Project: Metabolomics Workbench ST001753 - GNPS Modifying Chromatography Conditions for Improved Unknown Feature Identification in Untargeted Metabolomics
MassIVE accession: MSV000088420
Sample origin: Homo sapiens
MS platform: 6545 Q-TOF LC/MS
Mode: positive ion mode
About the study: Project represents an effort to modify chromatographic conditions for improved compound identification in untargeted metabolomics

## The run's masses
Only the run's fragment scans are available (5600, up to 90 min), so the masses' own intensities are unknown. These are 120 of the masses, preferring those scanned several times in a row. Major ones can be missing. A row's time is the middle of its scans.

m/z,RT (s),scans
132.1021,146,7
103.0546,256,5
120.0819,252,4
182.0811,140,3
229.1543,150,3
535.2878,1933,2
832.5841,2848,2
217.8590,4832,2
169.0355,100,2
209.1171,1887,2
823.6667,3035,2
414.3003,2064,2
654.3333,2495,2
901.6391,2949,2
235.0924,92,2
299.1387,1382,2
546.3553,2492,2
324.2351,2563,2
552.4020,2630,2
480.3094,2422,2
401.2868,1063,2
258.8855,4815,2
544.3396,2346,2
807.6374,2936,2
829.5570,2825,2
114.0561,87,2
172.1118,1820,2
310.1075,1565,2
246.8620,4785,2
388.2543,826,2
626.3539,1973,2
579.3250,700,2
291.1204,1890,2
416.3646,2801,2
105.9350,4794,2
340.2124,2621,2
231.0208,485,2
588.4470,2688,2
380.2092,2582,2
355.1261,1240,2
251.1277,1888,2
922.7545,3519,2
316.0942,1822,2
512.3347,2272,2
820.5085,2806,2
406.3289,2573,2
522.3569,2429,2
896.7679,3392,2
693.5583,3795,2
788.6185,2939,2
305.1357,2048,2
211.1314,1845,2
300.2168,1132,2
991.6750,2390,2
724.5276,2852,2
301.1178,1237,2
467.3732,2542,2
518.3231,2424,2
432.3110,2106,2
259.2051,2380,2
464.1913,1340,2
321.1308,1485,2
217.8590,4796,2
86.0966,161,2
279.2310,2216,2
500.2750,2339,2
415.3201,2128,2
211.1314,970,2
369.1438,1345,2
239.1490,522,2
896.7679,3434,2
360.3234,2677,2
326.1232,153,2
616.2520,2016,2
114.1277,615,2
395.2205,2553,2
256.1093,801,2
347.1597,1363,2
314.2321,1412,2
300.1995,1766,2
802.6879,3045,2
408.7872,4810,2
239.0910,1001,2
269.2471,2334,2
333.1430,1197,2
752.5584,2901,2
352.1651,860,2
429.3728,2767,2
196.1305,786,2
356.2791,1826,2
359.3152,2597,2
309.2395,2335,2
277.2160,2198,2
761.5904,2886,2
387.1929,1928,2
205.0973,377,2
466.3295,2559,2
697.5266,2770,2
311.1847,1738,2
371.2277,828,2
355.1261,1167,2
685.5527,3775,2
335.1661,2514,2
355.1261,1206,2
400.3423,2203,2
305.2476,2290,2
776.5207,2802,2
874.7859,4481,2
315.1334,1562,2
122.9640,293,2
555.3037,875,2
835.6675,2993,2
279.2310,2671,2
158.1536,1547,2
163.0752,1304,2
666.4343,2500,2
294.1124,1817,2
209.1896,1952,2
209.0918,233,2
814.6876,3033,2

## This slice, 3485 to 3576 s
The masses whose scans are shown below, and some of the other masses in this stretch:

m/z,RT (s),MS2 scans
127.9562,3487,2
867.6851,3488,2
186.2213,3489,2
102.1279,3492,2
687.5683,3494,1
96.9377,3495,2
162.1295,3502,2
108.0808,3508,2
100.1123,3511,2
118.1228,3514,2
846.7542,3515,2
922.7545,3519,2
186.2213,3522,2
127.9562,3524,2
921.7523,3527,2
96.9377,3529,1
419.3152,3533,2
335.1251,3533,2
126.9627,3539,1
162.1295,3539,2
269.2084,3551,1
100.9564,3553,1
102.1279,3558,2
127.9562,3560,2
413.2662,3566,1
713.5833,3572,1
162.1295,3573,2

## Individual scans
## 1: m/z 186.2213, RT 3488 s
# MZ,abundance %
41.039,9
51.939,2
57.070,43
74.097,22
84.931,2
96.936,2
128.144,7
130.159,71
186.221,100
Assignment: The ion is C12H28N+. Confidence 1.00.

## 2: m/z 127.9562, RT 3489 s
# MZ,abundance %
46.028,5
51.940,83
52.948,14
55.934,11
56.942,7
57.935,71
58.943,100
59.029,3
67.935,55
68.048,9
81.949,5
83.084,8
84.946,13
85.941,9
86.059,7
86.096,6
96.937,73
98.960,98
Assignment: Likely inorganic or metal-containing ion. Confidence 0.80.

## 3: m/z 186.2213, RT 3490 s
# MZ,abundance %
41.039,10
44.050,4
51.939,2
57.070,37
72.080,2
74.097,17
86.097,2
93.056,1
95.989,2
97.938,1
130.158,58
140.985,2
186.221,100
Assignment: Fragment formulas: 130.158 C8H20N+, 74.097 C4H12N+, 72.080 C4H10N+, 57.070 C4H9+, 44.050 C2H6N+, 41.039 C3H5+. The ion is C12H28N+. Confidence 1.00.

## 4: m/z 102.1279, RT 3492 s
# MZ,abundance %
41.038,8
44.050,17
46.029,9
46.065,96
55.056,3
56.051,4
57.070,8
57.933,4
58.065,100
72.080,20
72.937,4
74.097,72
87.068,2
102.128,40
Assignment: Precursor loses C2H4 to 74.097, C4H8 to 46.065. Peaks explained: 74.097 C4H12N+, 72.080 C4H10N+, 58.065 C3H8N+, 46.065 C2H8N+, 44.050 C2H6N+, 41.038 C3H5+. [M+H]+ of C6H15N; a weak lead is Triethylamine, CCN(CC)CC or something close to it. Confidence 0.50.
Chance of each structure for C6H15N [M+H]+: Triethylamine, CCN(CC)CC: 0.48 | something else: 0.52

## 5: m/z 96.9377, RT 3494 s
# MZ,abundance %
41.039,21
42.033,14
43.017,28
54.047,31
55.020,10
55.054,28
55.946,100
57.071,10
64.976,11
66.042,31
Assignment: No formula scored well. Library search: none.

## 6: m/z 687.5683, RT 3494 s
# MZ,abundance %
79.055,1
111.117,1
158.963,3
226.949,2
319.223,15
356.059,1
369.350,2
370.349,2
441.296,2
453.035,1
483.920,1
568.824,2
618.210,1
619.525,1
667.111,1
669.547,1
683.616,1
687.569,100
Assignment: Low-mass fragments fit 111.117 C8H15+, 79.055 C6H7+. No formula scored well. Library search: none.

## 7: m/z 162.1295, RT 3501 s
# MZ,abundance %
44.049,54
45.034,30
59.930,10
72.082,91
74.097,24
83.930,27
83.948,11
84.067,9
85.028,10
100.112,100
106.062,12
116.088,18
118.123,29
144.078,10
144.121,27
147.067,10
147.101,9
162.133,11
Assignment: Precursor loses C2H6O to 116.088. Low-mass fragments fit 100.112 C6H14N+, 74.097 C4H12N+, 44.049 C2H6N+. No formula scored well. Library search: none.

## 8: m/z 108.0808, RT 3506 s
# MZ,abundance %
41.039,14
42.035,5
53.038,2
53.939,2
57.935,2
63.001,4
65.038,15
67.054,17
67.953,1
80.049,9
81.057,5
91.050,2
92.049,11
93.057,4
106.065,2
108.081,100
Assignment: Losses: C2H4 (ethylene) to 80.049, C2H3N (acetonitrile) to 67.054. C7H9N, [M+H]+: 2,6-Dimethylpyridine or an isomer (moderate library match). Cc1cccc(C)n1

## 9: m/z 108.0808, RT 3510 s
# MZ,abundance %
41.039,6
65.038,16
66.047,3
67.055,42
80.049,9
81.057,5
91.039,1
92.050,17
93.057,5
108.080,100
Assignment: The precursor loses C2H4 (ethylene) to 80.049, C2H3N (acetonitrile) to 67.055. Putatively 2,6-Dimethylpyridine (C7H9N, [M+H]+): Cc1cccc(C)n1

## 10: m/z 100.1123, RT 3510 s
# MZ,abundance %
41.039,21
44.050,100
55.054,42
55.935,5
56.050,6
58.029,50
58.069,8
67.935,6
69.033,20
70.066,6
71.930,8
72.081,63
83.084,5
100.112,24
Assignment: Fragments: 72.081 C4H10N+, 44.050 C2H6N+. Likely formula C6H13N ([M+H]+, ion C6H14N+). Confidence 0.97.
Chance of each structure for C6H13N [M+H]+: CC1CCCCN1: 0.13 | Cyclohexylamine, NC1CCCCC1: 0.06 | 2,5-dimethylpyrrolidine, CC1CCC(C)N1: 0.03 | something else: 0.78

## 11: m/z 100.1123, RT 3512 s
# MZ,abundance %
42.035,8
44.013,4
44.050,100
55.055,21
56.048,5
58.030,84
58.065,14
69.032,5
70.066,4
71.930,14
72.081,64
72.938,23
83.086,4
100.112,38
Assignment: Assigned ions: 72.081 C4H10N+, 58.065 C3H8N+, 55.055 C4H7+, 44.050 C2H6N+. Likely formula C6H13N ([M+H]+, ion C6H14N+). Confidence 0.97.
Chance of each structure for C6H13N [M+H]+: CC1CCCCN1: 0.13 | Cyclohexylamine, NC1CCCCC1: 0.06 | 2,5-dimethylpyrrolidine, CC1CCC(C)N1: 0.03 | something else: 0.78

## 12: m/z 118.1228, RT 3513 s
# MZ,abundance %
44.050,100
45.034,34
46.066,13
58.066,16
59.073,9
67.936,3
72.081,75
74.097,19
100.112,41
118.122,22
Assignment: The precursor loses H2O (water) to 100.112, C4H11N (diethylamine) to 45.034. N,N-Diethylethanolamine, C6H15NO, [M+H]+, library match (level 2). SMILES CCN(CC)CCO Isomers are not excluded.

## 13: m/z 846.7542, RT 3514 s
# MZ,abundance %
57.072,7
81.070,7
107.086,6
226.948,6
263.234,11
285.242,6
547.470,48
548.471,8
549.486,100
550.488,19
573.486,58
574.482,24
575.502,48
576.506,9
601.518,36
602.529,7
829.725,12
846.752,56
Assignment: Fragment formulas: 601.518 C39H69O4+, 575.502 C37H67O4+, 574.482 C36H64NO4+, 573.486 C37H65O4+, 549.486 C35H65O4+, 547.470 C35H63O4+. The ion is C53H100NO6+. Confidence 1.00. Likely class: Glycerolipids.

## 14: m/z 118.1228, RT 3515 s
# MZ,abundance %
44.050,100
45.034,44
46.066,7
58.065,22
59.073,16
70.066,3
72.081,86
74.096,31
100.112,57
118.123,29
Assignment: The precursor loses H2O (water) to 100.112. C6H15NO, seen as [M+H]+. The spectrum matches N,N-Diethylethanolamine, C(O)CN(CC)CC (MSI level 2).

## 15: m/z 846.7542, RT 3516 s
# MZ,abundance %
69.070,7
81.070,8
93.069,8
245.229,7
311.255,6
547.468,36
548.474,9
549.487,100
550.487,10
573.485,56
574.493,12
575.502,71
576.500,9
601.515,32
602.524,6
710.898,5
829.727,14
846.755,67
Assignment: Assigned product ions: 575.502 C37H67O4+, 573.485 C37H65O4+, 549.487 C35H65O4+, 547.468 C35H63O4+. [M+NH4]+ of TG 50:3, C53H96O6 (rule-based lipid annotation).

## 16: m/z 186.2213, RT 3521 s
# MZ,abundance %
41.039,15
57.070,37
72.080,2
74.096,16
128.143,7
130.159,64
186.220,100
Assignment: The precursor loses C4H8 (butene) to 130.159. [M+H]+, C12H27N, CCCCN(CCCC)CCCC, Tributylamine [level 2]

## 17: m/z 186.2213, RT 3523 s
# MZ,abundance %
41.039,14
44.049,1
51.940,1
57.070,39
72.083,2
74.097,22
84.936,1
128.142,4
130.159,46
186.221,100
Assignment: Assigned product ions: 130.159 C8H20N+, 74.097 C4H12N+, 57.070 C4H9+, 41.039 C3H5+. The ion is C12H28N+. Confidence 1.00.

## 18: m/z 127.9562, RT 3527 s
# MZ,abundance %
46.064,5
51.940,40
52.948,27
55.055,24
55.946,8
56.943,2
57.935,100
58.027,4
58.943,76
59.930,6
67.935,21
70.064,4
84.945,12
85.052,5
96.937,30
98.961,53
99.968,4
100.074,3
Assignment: Likely inorganic or metal-containing ion. Confidence 0.80.

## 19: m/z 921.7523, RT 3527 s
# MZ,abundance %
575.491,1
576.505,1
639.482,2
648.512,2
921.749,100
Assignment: Ion formula probably C57H102NaO7+. Confidence 0.82. Likely class: Glycerolipids. This ion alone may not settle the call.

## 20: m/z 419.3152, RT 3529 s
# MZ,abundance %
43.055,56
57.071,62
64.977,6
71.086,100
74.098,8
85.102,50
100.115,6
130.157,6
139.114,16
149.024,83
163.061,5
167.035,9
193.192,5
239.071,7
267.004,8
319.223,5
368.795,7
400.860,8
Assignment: C26H43O4+ fits the precursor's mass; [M+H]+ of C26H42O4. Structure not assigned.

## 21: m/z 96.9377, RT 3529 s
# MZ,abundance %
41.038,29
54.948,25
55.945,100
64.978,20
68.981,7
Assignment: Likely inorganic or metal-containing ion. Confidence 0.80.

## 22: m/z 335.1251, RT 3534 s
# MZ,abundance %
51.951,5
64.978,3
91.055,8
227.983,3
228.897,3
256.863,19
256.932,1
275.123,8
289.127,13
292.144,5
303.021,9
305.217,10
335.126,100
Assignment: Ion formula probably C19H20NaO4+.

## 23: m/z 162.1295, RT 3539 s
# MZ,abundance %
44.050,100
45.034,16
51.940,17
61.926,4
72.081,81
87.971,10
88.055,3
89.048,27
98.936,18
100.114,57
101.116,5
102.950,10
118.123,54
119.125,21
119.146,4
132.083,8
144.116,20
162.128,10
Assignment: Low-mass fragments fit 72.081 C4H10N+, 44.050 C2H6N+. No formula scored well. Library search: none.

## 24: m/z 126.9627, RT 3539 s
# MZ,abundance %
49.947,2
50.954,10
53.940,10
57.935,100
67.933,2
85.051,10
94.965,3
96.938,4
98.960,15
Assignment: Likely inorganic or metal-containing ion. Confidence 0.80.

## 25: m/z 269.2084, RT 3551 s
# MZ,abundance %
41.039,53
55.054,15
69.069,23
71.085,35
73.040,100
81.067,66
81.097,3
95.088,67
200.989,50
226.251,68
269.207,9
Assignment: Low-mass fragments fit 71.085 C5H11+, 69.069 C5H9+, 55.054 C4H7+, 41.039 C3H5+. No formula scored well. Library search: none.

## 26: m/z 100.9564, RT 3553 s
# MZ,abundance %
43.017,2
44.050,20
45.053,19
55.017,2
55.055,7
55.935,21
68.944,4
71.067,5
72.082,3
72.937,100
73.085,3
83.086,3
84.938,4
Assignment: Likely inorganic or metal-containing ion. Confidence 0.80.

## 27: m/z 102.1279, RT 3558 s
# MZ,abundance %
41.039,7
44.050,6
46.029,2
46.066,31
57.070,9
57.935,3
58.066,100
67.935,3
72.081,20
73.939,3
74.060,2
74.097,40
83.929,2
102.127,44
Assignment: Precursor loses C2H4 to 74.097, C4H8 to 46.066. Fragments: 74.097 C4H12N+, 72.081 C4H10N+, 58.066 C3H8N+, 57.070 C4H9+, 46.066 C2H8N+, 41.039 C3H5+. [M+H]+ of C6H15N; a weak lead is Triethylamine, CCN(CC)CC or something close to it. Confidence 0.50.
Chance of each structure for C6H15N [M+H]+: Triethylamine, CCN(CC)CC: 0.48 | something else: 0.52

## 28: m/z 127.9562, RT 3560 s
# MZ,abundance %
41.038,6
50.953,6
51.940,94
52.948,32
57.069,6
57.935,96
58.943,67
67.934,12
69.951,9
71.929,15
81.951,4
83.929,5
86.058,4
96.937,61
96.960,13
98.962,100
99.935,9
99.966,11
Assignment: Likely inorganic or metal-containing ion. Confidence 0.80.

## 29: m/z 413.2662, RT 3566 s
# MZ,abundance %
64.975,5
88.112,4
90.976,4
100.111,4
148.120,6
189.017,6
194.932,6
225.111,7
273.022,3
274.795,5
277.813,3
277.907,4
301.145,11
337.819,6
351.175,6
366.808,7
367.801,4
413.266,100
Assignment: Likely formula C24H38O4 ([M+Na]+, ion C24H38NaO4+).

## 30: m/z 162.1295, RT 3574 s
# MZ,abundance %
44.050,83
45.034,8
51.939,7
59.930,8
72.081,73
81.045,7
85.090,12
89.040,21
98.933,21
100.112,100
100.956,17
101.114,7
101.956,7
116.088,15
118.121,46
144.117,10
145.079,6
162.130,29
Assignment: Precursor loses C2H6O to 116.088. Low-mass fragments fit 100.112 C6H14N+, 72.081 C4H10N+, 44.050 C2H6N+. No formula scored well. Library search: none.

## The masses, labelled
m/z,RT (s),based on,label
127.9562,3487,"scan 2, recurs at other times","probably an inorganic or metal-containing ion (perhaps background, or a peak's tail)"
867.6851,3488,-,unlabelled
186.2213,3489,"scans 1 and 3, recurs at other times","C12H28N+ (perhaps background, or a peak's tail)"
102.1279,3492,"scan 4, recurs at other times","tentatively Triethylamine or an isomer, C6H15N [M+H]+, usually a lab contaminant (perhaps background, or a peak's tail)"
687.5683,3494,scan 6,unlabelled
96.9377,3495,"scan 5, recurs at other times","unlabelled (perhaps background, or a peak's tail)"
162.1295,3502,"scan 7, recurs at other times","unlabelled (perhaps background, or a peak's tail)"
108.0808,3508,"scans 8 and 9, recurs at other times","putatively 2,6-Dimethylpyridine, C7H9N [M+H]+, usually a lab contaminant (perhaps background, or a peak's tail)"
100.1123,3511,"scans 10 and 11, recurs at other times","probably C6H13N [M+H]+ (perhaps background, or a peak's tail)"
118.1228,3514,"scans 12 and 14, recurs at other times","putatively N,N-Diethylethanolamine, C6H15NO [M+H]+, usually a lab contaminant (perhaps background, or a peak's tail)"
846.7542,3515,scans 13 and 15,"TG 50:3, C53H96O6 [M+NH4]+"
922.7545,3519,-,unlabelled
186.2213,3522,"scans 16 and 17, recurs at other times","putatively Tributylamine, C12H27N [M+H]+, usually a lab contaminant (perhaps background, or a peak's tail)"
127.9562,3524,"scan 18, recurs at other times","probably an inorganic or metal-containing ion (perhaps background, or a peak's tail)"
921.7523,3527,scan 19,tentatively C57H102NaO7+
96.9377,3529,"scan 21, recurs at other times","probably an inorganic or metal-containing ion (perhaps background, or a peak's tail)"
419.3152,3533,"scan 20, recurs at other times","probably C26H42O4 [M+H]+ (perhaps background, or a peak's tail)"
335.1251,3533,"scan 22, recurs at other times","tentatively C19H20NaO4+ (perhaps background, or a peak's tail)"
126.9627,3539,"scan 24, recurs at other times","probably an inorganic or metal-containing ion (perhaps background, or a peak's tail)"
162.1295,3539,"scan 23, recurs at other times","unlabelled (perhaps background, or a peak's tail)"
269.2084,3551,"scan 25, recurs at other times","unlabelled (perhaps background, or a peak's tail)"
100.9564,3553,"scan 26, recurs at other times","probably an inorganic or metal-containing ion (perhaps background, or a peak's tail)"
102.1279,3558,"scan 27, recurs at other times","tentatively Triethylamine or an isomer, C6H15N [M+H]+, usually a lab contaminant (perhaps background, or a peak's tail)"
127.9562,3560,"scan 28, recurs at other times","probably an inorganic or metal-containing ion (perhaps background, or a peak's tail)"
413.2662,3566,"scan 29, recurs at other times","probably C24H38O4 [M+Na]+ (perhaps background, or a peak's tail)"
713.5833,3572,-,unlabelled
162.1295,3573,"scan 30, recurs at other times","unlabelled (perhaps background, or a peak's tail)"